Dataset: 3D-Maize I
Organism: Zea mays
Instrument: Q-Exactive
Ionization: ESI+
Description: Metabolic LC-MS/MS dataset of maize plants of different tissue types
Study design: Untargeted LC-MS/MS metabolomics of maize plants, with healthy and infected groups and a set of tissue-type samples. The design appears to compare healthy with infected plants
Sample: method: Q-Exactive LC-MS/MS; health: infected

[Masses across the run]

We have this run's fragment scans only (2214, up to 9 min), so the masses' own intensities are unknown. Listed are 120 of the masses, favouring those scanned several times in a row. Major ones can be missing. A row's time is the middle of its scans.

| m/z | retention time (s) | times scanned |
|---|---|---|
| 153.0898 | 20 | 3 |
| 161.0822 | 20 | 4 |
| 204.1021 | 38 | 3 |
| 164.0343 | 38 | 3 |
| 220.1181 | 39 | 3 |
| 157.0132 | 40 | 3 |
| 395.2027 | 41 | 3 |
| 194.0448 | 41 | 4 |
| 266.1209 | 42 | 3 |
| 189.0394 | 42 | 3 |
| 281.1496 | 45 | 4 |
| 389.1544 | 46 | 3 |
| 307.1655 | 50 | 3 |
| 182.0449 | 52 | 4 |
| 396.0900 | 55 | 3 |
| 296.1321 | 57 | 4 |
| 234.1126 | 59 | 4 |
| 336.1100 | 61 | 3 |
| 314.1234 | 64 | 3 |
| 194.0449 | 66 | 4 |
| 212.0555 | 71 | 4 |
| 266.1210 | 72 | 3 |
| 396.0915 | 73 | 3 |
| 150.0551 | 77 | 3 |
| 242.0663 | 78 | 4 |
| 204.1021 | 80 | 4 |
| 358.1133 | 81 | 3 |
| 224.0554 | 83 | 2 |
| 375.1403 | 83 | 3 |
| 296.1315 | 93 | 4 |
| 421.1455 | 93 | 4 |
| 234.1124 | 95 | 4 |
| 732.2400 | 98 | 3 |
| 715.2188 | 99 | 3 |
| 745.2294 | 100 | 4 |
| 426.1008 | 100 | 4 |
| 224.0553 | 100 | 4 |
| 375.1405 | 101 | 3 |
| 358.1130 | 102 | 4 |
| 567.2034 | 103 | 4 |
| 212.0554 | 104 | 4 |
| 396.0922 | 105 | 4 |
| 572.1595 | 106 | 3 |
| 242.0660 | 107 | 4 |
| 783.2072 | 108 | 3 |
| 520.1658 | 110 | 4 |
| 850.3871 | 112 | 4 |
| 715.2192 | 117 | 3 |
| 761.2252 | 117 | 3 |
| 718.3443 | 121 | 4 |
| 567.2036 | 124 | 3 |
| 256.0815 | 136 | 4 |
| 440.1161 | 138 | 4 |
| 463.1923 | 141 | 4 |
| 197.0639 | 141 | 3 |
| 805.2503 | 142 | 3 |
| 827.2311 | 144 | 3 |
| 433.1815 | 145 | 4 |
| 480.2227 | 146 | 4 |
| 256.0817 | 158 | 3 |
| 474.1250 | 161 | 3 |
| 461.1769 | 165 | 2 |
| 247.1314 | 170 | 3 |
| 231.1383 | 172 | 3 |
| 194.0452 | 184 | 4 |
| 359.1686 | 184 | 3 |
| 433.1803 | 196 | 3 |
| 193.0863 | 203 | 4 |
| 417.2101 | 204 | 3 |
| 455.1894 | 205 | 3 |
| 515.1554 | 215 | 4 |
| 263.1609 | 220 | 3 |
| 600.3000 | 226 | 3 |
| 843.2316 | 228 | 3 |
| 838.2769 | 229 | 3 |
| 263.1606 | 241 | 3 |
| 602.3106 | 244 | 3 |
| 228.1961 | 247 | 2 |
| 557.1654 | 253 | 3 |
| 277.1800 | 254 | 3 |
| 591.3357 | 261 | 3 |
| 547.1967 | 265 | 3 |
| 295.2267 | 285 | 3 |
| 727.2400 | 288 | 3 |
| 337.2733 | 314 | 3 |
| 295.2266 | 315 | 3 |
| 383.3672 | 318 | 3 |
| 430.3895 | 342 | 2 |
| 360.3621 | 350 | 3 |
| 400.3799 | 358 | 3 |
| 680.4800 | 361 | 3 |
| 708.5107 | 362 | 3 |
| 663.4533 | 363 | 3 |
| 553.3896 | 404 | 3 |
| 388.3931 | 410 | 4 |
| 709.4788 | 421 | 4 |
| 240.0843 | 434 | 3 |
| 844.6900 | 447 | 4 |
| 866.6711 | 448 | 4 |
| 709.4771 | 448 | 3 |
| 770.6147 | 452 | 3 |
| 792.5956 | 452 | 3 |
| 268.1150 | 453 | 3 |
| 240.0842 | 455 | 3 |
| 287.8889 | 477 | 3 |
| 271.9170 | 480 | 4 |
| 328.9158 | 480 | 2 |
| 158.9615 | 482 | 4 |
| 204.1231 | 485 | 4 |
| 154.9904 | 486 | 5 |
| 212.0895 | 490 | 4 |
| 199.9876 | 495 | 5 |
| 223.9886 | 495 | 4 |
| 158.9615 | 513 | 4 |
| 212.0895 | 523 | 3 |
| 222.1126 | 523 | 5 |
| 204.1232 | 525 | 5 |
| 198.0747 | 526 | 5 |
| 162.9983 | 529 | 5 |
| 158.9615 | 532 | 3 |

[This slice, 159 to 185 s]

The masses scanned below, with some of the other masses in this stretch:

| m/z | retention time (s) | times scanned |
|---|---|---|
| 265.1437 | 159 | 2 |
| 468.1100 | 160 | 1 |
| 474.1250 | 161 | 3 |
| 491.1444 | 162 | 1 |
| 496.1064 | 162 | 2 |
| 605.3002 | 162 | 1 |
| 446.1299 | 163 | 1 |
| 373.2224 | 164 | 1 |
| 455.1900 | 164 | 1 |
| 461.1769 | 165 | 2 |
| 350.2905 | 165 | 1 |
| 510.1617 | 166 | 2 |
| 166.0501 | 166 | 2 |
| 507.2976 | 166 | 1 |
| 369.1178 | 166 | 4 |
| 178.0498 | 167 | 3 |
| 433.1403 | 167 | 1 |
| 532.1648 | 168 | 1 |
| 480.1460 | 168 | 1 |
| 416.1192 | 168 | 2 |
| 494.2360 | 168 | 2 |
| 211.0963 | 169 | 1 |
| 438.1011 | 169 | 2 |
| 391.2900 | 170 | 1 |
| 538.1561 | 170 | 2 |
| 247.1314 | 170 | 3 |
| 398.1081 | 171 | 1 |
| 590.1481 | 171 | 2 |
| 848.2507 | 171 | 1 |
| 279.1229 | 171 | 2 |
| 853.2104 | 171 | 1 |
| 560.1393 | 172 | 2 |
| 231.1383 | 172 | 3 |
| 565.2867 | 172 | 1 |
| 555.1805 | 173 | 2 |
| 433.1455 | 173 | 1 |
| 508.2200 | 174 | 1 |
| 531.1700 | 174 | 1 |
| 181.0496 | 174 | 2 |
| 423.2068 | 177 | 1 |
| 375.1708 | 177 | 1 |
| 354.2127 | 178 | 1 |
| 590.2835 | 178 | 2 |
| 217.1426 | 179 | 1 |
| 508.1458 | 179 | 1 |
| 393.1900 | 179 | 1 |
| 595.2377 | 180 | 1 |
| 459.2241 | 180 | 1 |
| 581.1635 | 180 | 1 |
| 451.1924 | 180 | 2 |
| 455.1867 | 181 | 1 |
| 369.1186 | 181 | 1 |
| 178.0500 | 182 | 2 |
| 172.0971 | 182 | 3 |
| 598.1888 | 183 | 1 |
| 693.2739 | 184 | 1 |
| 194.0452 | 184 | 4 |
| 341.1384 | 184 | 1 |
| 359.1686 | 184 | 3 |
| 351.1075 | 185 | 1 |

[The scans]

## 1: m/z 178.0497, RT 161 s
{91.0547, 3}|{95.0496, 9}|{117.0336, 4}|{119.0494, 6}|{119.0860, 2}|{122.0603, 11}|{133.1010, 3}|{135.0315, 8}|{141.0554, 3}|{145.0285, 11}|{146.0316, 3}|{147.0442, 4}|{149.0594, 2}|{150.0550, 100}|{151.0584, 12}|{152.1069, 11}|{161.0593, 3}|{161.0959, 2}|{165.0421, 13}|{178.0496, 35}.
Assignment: Composition C9H8NO3+; not identified further.
Peak formulas, by exact mass: 95.0496 C6H7O+; 119.0494 C8H7O+; 122.0603 C7H8NO+; 150.0550 C8H8NO2+; 165.0421 C8H7NO3+•; 178.0496 C9H8NO3+ (precursor)

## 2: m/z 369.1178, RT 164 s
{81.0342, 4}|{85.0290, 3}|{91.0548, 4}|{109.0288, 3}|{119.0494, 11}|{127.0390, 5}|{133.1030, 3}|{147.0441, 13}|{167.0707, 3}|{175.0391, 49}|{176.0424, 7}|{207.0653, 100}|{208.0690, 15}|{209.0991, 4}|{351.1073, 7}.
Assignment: Composition C17H21O9+; not identified further. Class: Cinnamic acids and derivatives.
Peak formulas, by exact mass: 119.0494 C8H7O+; 127.0390 C6H7O3+; 147.0441 C9H7O2+; 175.0391 C10H7O3+; 207.0653 C11H11O4+; 351.1073 C17H19O8+

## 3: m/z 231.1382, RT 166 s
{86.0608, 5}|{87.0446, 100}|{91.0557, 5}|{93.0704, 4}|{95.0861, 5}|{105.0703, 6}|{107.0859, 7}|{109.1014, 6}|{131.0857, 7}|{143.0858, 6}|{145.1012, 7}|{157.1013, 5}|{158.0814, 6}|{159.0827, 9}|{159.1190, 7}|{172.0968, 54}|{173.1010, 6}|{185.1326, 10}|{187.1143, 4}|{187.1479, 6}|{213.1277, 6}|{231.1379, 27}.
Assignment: Composition C15H19O2+; not identified further.
Possible structures (probability): Dehydrocostus lactone, C=C1C(=O)OC2C1CCC(=C)C1CCC(=C)C12 as [M+H]+ (0.08); Atractylenolide III, C=C1CCCC2(C)CC3(O)OC(=O)C(C)=C3CC12 as [M+H-H2O]+ (0.04); C=C1C(=O)OC2C1CCC1(C)C3CC3C(=C)C21 as [M+H]+ (0.03); not listed (0.85)
Peak formulas, by exact mass: 87.0446 C4H7O2+; 93.0704 C7H9+; 95.0861 C7H11+; 105.0703 C8H9+; 107.0859 C8H11+; 109.1014 C8H13+; 131.0857 C10H11+; 143.0858 C11H11+; 145.1012 C11H13+; 157.1013 C12H13+; 185.1326 C14H17+; 187.1479 C14H19+; 213.1277 C15H17O+; 231.1379 C15H19O2+ (precursor)

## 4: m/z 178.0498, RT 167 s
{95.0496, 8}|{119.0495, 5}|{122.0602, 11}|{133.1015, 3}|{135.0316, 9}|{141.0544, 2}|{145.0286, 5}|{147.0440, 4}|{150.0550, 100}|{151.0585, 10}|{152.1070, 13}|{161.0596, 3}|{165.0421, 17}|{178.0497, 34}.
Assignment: Composition C9H8NO3+; not identified further.
Peak formulas, by exact mass: 95.0496 C6H7O+; 119.0495 C8H7O+; 122.0602 C7H8NO+; 150.0550 C8H8NO2+; 165.0421 C8H7NO3+•; 178.0497 C9H8NO3+ (precursor)

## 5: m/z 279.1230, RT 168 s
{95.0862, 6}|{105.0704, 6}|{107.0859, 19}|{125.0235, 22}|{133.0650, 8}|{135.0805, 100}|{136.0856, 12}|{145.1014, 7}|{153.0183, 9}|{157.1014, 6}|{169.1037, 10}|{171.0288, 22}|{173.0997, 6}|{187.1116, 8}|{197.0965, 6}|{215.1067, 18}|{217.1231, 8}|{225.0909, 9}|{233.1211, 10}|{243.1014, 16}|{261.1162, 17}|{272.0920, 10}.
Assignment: Likely formula C15H18O5 ([M+H]+, ion C15H19O5+).
Peak formulas, by exact mass: 95.0862 C7H11+; 105.0704 C8H9+; 107.0859 C8H11+; 125.0235 C6H5O3+; 133.0650 C9H9O+; 135.0805 C9H11O+; 145.1014 C11H13+; 153.0183 C7H5O4+; 157.1014 C12H13+; 171.0288 C7H7O5+; 187.1116 C13H15O+; 197.0965 C14H13O+; 215.1067 C14H15O2+; 217.1231 C14H17O2+; 225.0909 C15H13O2+; 243.1014 C15H15O3+

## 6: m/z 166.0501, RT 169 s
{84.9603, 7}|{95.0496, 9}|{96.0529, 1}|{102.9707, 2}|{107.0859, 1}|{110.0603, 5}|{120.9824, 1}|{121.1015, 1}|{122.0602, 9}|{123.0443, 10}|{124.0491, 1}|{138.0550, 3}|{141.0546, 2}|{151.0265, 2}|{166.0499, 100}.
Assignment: Composition C8H8NO3+; not identified further. Class: Benzoxazoles. May be an in-source fragment.
Peak formulas, by exact mass: 95.0496 C6H7O+; 110.0603 C6H8NO+; 122.0602 C7H8NO+; 123.0443 C7H7O2+; 138.0550 C7H8NO2+; 151.0265 C7H5NO3+•; 166.0499 C8H8NO3+ (precursor)

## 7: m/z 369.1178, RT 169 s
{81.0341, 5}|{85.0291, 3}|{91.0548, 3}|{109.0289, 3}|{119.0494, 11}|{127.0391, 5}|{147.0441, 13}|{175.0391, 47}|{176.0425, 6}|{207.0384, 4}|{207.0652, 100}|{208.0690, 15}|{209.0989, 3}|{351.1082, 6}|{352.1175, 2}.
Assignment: Composition C17H21O9+; not identified further. Class: Cinnamic acids and derivatives.
Peak formulas, by exact mass: 81.0341 C5H5O+; 119.0494 C8H7O+; 127.0391 C6H7O3+; 147.0441 C9H7O2+; 175.0391 C10H7O3+; 207.0652 C11H11O4+; 351.1082 C17H19O8+

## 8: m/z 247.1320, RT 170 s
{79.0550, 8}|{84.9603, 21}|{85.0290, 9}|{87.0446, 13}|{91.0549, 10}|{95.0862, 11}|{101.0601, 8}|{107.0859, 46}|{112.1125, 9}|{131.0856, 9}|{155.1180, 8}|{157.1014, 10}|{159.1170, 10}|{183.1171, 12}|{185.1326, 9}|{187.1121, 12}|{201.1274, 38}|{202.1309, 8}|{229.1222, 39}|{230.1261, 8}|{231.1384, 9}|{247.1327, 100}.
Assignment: Composition C15H19O3+; not identified further.
Peak formulas, by exact mass: 79.0550 C6H7+; 85.0290 C4H5O2+; 87.0446 C4H7O2+; 91.0549 C7H7+; 95.0862 C7H11+; 101.0601 C5H9O2+; 107.0859 C8H11+; 131.0856 C10H11+; 157.1014 C12H13+; 159.1170 C12H15+; 183.1171 C14H15+; 185.1326 C14H17+; 187.1121 C13H15O+; 201.1274 C14H17O+; 229.1222 C15H17O2+; 247.1327 C15H19O3+ (precursor)

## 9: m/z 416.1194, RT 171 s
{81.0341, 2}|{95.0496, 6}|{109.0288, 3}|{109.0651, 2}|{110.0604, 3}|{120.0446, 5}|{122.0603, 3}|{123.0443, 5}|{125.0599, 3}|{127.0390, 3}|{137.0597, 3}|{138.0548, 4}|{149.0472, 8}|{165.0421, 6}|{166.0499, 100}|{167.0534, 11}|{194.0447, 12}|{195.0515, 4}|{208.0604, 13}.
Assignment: Likely formula C17H21NO11 ([M+H]+, ion C17H22NO11+).
Peak formulas, by exact mass: 95.0496 C6H7O+; 120.0446 C7H6NO+; 123.0443 C7H7O2+; 166.0499 C8H8NO3+; 194.0447 C9H8NO4+; 208.0604 C10H10NO4+

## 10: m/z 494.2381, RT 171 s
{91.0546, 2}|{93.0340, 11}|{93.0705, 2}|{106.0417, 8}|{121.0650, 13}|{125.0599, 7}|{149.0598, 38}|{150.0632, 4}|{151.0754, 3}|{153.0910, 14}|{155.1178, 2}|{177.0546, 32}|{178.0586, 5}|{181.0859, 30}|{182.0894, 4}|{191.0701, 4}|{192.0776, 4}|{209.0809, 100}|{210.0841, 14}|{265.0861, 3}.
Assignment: Likely formula C25H32O9 ([M+NH4]+, ion C25H36NO9+).
Possible structures for C25H32O9 [M+NH4]+ (probability): COc1cc(C(OC(C)=O)C(C)Oc2c(OC)cc(C=CCO)cc2OC)cc(OC)c1OC (0.12); not listed (0.88)
Peak formulas, by exact mass: 93.0340 C6H5O+; 121.0650 C8H9O+; 125.0599 C7H9O2+; 149.0598 C9H9O2+; 153.0910 C9H13O2+; 177.0546 C10H9O3+; 181.0859 C10H13O3+; 191.0701 C11H11O3+; 209.0809 C11H13O4+

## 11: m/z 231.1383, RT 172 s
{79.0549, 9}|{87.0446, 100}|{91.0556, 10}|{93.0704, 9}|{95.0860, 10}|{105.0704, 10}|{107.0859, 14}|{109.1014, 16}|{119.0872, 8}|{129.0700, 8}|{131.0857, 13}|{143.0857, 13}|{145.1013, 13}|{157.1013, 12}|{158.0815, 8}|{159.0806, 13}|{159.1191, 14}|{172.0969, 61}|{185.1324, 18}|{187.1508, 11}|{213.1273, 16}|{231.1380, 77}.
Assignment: Composition C15H19O2+; not identified further.
Possible structures (probability): Dehydrocostus lactone, C=C1C(=O)OC2C1CCC(=C)C1CCC(=C)C12 as [M+H]+ (0.08); Atractylenolide III, C=C1CCCC2(C)CC3(O)OC(=O)C(C)=C3CC12 as [M+H-H2O]+ (0.04); C=C1C(=O)OC2C1CCC1(C)C3CC3C(=C)C21 as [M+H]+ (0.03); not listed (0.85)
Peak formulas, by exact mass: 79.0549 C6H7+; 87.0446 C4H7O2+; 93.0704 C7H9+; 95.0860 C7H11+; 105.0704 C8H9+; 107.0859 C8H11+; 109.1014 C8H13+; 129.0700 C10H9+; 131.0857 C10H11+; 143.0857 C11H11+; 145.1013 C11H13+; 157.1013 C12H13+; 159.0806 C11H11O+; 185.1324 C14H17+; 213.1273 C15H17O+; 231.1380 C15H19O2+ (precursor)

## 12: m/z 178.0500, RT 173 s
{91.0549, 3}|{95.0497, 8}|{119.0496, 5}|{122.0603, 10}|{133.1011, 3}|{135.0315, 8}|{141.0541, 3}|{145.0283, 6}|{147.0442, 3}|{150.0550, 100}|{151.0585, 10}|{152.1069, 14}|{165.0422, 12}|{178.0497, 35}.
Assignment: Composition C9H8NO3+; not identified further. May be an in-source fragment.
Peak formulas, by exact mass: 95.0497 C6H7O+; 119.0496 C8H7O+; 122.0603 C7H8NO+; 150.0550 C8H8NO2+; 165.0422 C8H7NO3+•; 178.0497 C9H8NO3+ (precursor)

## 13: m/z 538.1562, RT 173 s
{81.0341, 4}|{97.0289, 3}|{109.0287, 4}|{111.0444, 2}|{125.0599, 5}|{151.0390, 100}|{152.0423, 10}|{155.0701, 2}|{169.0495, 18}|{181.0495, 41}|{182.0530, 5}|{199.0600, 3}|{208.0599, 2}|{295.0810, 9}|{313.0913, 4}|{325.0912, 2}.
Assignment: Composition C24H28NO13+; not identified further.
Peak formulas, by exact mass: 81.0341 C5H5O+; 125.0599 C7H9O2+; 151.0390 C8H7O3+; 169.0495 C8H9O4+; 181.0495 C9H9O4+; 295.0810 C14H15O7+

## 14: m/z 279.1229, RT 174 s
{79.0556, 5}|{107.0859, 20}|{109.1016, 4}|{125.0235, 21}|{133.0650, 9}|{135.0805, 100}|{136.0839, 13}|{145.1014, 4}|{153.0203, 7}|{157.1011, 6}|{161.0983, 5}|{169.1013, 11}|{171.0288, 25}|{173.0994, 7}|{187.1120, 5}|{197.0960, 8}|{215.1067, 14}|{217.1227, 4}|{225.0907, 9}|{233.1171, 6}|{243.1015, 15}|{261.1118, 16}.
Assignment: Likely formula C15H18O5 ([M+H]+, ion C15H19O5+).
Peak formulas, by exact mass: 107.0859 C8H11+; 109.1016 C8H13+; 125.0235 C6H5O3+; 133.0650 C9H9O+; 135.0805 C9H11O+; 145.1014 C11H13+; 157.1011 C12H13+; 169.1013 C13H13+; 171.0288 C7H7O5+; 187.1120 C13H15O+; 197.0960 C14H13O+; 215.1067 C14H15O2+; 217.1227 C14H17O2+; 225.0907 C15H13O2+; 233.1171 C14H17O3+; 243.1015 C15H15O3+; 261.1118 C15H17O4+

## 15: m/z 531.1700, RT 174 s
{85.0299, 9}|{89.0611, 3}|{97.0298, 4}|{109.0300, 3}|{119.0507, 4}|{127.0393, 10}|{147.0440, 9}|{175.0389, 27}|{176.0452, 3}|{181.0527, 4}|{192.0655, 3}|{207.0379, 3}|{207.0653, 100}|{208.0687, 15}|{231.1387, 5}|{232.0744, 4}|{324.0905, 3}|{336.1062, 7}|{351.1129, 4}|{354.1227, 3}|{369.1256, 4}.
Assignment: Composition C23H31O14+; not identified further. Class: Cinnamic acids and derivatives.
Peak formulas, by exact mass: 127.0393 C6H7O3+; 147.0440 C9H7O2+; 175.0389 C10H7O3+; 207.0653 C11H11O4+; 231.1387 C15H19O2+

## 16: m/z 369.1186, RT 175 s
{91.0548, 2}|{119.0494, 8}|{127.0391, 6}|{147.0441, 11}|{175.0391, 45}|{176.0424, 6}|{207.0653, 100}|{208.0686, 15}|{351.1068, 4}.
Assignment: Composition C17H21O9+; not identified further. Class: Cinnamic acids and derivatives.
Peak formulas, by exact mass: 119.0494 C8H7O+; 127.0391 C6H7O3+; 147.0441 C9H7O2+; 175.0391 C10H7O3+; 207.0653 C11H11O4+

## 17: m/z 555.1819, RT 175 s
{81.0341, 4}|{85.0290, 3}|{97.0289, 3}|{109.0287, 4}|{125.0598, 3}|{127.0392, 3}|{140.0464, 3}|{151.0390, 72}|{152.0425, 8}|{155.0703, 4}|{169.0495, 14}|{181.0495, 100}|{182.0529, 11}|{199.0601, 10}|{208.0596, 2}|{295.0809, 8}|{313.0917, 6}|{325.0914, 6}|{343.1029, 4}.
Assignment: Composition C24H31N2O13+; not identified further. This ion alone may not settle the call.
Peak formulas, by exact mass: 81.0341 C5H5O+; 109.0287 C6H5O2+; 151.0390 C8H7O3+; 155.0703 C8H11O3+; 169.0495 C8H9O4+; 181.0495 C9H9O4+; 199.0601 C9H11O5+; 295.0809 C14H15O7+; 313.0917 C14H17O8+; 325.0914 C15H17O8+

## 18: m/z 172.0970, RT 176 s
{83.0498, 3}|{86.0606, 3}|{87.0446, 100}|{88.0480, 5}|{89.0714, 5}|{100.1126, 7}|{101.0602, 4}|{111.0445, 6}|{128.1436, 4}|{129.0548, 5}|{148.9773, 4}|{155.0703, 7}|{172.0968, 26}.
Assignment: Composition C8H14NO3+; not identified further.
Peak formulas, by exact mass: 87.0446 C4H7O2+; 100.1126 C6H14N+; 101.0602 C5H9O2+; 111.0445 C6H7O2+; 129.0548 C6H9O3+; 155.0703 C8H11O3+; 172.0968 C8H14NO3+ (precursor)

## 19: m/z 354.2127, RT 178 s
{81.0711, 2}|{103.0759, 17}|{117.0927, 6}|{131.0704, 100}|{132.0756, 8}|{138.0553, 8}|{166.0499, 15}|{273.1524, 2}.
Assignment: Formula candidates: C15H32NO8+ 0.56. The first would be C15H28O8 as [M+NH4]+. Assuming C15H32NO8+: assigned product ions: 166.0499 C8H8NO3+, 131.0704 C6H11O3+, 103.0759 C5H11O2+.

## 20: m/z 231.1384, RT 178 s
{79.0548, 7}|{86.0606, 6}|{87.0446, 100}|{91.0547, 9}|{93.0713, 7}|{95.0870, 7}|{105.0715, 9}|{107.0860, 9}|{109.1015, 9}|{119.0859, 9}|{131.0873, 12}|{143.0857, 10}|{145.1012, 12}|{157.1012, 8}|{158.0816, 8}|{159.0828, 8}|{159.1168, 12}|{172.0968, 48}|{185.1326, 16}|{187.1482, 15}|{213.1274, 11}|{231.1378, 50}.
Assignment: Composition C15H19O2+; not identified further.
Possible structures (probability): Dehydrocostus lactone, C=C1C(=O)OC2C1CCC(=C)C1CCC(=C)C12 as [M+H]+ (0.08); Atractylenolide III, C=C1CCCC2(C)CC3(O)OC(=O)C(C)=C3CC12 as [M+H-H2O]+ (0.04); C=C1C(=O)OC2C1CCC1(C)C3CC3C(=C)C21 as [M+H]+ (0.03); not listed (0.85)
Peak formulas, by exact mass: 79.0548 C6H7+; 87.0446 C4H7O2+; 91.0547 C7H7+; 107.0860 C8H11+; 109.1015 C8H13+; 119.0859 C9H11+; 143.0857 C11H11+; 145.1012 C11H13+; 157.1012 C12H13+; 159.1168 C12H15+; 185.1326 C14H17+; 187.1482 C14H19+; 213.1274 C15H17O+; 231.1378 C15H19O2+ (precursor)

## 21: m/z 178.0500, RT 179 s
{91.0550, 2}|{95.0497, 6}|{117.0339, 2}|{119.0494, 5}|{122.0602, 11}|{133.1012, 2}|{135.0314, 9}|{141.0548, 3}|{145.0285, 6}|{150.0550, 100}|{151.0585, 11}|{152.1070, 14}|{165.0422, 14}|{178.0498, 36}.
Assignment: Composition C9H8NO3+; not identified further. May be an in-source fragment.
Peak formulas, by exact mass: 95.0497 C6H7O+; 119.0494 C8H7O+; 122.0602 C7H8NO+; 150.0550 C8H8NO2+; 165.0422 C8H7NO3+•; 178.0498 C9H8NO3+ (precursor)

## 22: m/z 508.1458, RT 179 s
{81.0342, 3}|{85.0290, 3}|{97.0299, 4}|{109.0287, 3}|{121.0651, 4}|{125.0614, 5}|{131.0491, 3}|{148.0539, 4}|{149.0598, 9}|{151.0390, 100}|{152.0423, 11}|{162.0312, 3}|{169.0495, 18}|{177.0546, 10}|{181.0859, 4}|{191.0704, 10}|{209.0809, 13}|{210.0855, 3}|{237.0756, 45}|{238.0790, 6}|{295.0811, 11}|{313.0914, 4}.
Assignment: Composition C23H26NO12+; not identified further.
Peak formulas, by exact mass: 149.0598 C9H9O2+; 151.0390 C8H7O3+; 169.0495 C8H9O4+; 177.0546 C10H9O3+; 191.0704 C11H11O3+; 209.0809 C11H13O4+; 237.0756 C12H13O5+; 295.0811 C14H15O7+

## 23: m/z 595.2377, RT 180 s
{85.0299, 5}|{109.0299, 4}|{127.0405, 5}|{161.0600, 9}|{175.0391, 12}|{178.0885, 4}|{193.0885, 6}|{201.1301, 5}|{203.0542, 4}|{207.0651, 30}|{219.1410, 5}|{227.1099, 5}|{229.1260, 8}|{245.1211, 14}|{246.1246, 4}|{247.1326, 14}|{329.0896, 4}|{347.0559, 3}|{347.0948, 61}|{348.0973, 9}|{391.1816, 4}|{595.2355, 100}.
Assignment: Best ion formula, uncertain: C27H40NaO13+. This ion alone may not settle the call.
Peak formulas, by exact mass: 161.0600 C10H9O2+; 175.0391 C10H7O3+; 207.0651 C11H11O4+; 247.1326 C15H19O3+; 347.0948 C12H20NaO10+; 391.1816 C14H31O12+; 595.2355 C27H40NaO13+ (precursor)

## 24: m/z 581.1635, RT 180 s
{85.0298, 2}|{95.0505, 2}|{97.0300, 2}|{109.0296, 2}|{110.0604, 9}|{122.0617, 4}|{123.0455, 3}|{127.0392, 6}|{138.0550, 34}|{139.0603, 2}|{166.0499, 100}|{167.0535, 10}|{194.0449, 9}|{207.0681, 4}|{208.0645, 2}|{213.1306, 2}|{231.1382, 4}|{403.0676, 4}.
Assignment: Fragments with one fitting formula: 138.0550 C7H8NO2+, 127.0392 C6H7O3+, 110.0604 C6H8NO+.

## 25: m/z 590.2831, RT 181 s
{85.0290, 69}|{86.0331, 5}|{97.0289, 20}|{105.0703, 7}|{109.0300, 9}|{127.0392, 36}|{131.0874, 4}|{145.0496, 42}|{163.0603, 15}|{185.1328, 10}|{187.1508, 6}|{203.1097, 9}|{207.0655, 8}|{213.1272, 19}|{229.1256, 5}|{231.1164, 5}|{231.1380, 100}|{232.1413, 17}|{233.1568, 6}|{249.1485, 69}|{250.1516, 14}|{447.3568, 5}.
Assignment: Likely formula C27H40O13 ([M+NH4]+, ion C27H44NO13+).
Peak formulas, by exact mass: 85.0290 C4H5O2+; 97.0289 C5H5O2+; 105.0703 C8H9+; 127.0392 C6H7O3+; 145.0496 C6H9O4+; 163.0603 C6H11O5+; 185.1328 C14H17+; 207.0655 C11H11O4+; 213.1272 C15H17O+; 231.1164 C18H15+; 231.1380 C15H19O2+; 249.1485 C15H21O3+

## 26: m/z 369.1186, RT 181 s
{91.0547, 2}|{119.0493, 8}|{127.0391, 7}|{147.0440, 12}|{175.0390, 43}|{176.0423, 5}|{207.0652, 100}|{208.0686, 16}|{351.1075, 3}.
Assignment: Composition C17H21O9+; not identified further. Class: Cinnamic acids and derivatives.
Peak formulas, by exact mass: 119.0493 C8H7O+; 127.0391 C6H7O3+; 147.0440 C9H7O2+; 175.0390 C10H7O3+; 207.0652 C11H11O4+

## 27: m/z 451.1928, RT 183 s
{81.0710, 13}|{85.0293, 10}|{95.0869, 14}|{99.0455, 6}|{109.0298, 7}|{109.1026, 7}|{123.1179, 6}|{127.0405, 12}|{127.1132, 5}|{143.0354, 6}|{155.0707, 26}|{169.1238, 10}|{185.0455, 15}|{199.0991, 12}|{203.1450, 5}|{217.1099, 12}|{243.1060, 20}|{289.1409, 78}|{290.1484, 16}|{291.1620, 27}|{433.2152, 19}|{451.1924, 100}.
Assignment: Mass differences fit C6H10O5 to 289.1409. Fragments with one fitting formula: 155.0707 C8H11O3+.

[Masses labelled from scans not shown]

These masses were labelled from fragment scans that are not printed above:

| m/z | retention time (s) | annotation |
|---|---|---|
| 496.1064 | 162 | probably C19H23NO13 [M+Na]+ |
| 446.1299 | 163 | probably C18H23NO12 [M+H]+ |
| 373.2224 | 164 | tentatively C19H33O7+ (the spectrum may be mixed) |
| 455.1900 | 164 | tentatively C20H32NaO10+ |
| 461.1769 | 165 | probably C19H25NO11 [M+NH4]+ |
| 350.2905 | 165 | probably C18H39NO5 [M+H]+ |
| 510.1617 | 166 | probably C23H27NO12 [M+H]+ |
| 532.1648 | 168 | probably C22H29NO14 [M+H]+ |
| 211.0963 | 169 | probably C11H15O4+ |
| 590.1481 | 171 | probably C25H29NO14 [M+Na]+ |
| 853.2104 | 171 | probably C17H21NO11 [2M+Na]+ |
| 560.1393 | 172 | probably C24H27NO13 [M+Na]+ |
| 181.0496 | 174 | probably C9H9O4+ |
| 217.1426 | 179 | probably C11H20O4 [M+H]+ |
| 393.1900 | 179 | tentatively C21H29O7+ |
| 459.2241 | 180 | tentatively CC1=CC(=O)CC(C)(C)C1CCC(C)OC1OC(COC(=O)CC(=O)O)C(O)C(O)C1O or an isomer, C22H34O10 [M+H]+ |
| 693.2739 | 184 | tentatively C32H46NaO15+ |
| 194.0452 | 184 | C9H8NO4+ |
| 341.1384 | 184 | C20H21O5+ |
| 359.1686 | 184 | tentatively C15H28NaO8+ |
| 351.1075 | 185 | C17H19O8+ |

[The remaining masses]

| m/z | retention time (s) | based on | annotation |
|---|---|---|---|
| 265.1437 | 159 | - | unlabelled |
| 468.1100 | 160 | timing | probably [M+Na]+ of the molecule that gives 446.1299 (C18H23NO12) |
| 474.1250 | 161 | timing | probably [M+H]+ of the molecule that gives 496.1064 (C19H23NO13) |
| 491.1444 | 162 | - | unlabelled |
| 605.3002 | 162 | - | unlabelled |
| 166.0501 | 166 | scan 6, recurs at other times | C8H8NO3+ (perhaps background, or a peak's tail) |
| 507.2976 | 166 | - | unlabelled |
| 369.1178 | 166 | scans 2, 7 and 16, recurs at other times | C17H21O9+ (perhaps background, or a peak's tail) |
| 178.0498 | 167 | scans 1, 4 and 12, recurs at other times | C9H8NO3+ (perhaps background, or a peak's tail) |
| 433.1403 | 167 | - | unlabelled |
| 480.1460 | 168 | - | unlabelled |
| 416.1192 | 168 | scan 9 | probably C17H21NO11 [M+H]+ |
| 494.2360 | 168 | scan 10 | probably C25H32O9 [M+NH4]+ |
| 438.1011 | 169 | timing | probably [M+Na]+ of the molecule that gives 416.1192 (C17H21NO11) |
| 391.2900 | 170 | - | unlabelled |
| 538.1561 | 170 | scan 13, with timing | probably [M+H]+ of the molecule that gives 560.1393 (C24H27NO13) |
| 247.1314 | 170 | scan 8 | C15H19O3+ |
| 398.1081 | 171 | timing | probably [M+H-H2O]+ of the molecule that gives 416.1192 (C17H21NO11) |
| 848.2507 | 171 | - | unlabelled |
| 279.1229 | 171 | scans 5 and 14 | probably C15H18O5 [M+H]+ |
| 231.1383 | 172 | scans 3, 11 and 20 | C15H19O2+ |
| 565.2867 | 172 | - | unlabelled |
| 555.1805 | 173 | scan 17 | probably C24H31N2O13+ |
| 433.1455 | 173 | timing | probably [M+NH4]+ of the molecule that gives 416.1192 (C17H21NO11) |
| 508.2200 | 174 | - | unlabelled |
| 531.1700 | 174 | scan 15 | C23H31O14+ |
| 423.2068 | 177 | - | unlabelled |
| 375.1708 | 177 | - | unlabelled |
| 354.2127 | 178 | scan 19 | unlabelled |
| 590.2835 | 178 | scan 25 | probably C27H40O13 [M+NH4]+ |
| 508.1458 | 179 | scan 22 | C23H26NO12+ |
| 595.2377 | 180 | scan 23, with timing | probably [M+Na]+ of the molecule that gives 590.2835 (C27H40O13) |
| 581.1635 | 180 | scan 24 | unlabelled |
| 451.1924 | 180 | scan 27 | unlabelled |
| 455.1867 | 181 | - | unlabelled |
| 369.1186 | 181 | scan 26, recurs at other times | C17H21O9+ (perhaps background, or a peak's tail) |
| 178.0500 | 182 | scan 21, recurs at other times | C9H8NO3+ (perhaps background, or a peak's tail) |
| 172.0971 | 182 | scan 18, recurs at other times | C8H14NO3+ (perhaps background, or a peak's tail) |
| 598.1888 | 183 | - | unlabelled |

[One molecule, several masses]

- At 162 s, 2 masses probably come from one molecule, C19H23NO13: 496.1064 [M+Na]+ and 474.1250 [M+H]+.
- At 163 s, 2 masses probably come from one molecule, C18H23NO12: 446.1299 [M+H]+ and 468.1100 [M+Na]+.
- At 168 s, 4 masses probably come from one molecule, C17H21NO11: 416.1192 [M+H]+, 438.1011 [M+Na]+, 433.1455 [M+NH4]+ and 398.1081 [M+H-H2O]+.
- At 172 s, 2 masses probably come from one molecule, C24H27NO13: 560.1393 [M+Na]+ and 538.1561 [M+H]+.
- At 178 s, 2 masses probably come from one molecule, C27H40O13: 590.2835 [M+NH4]+ and 595.2377 [M+Na]+.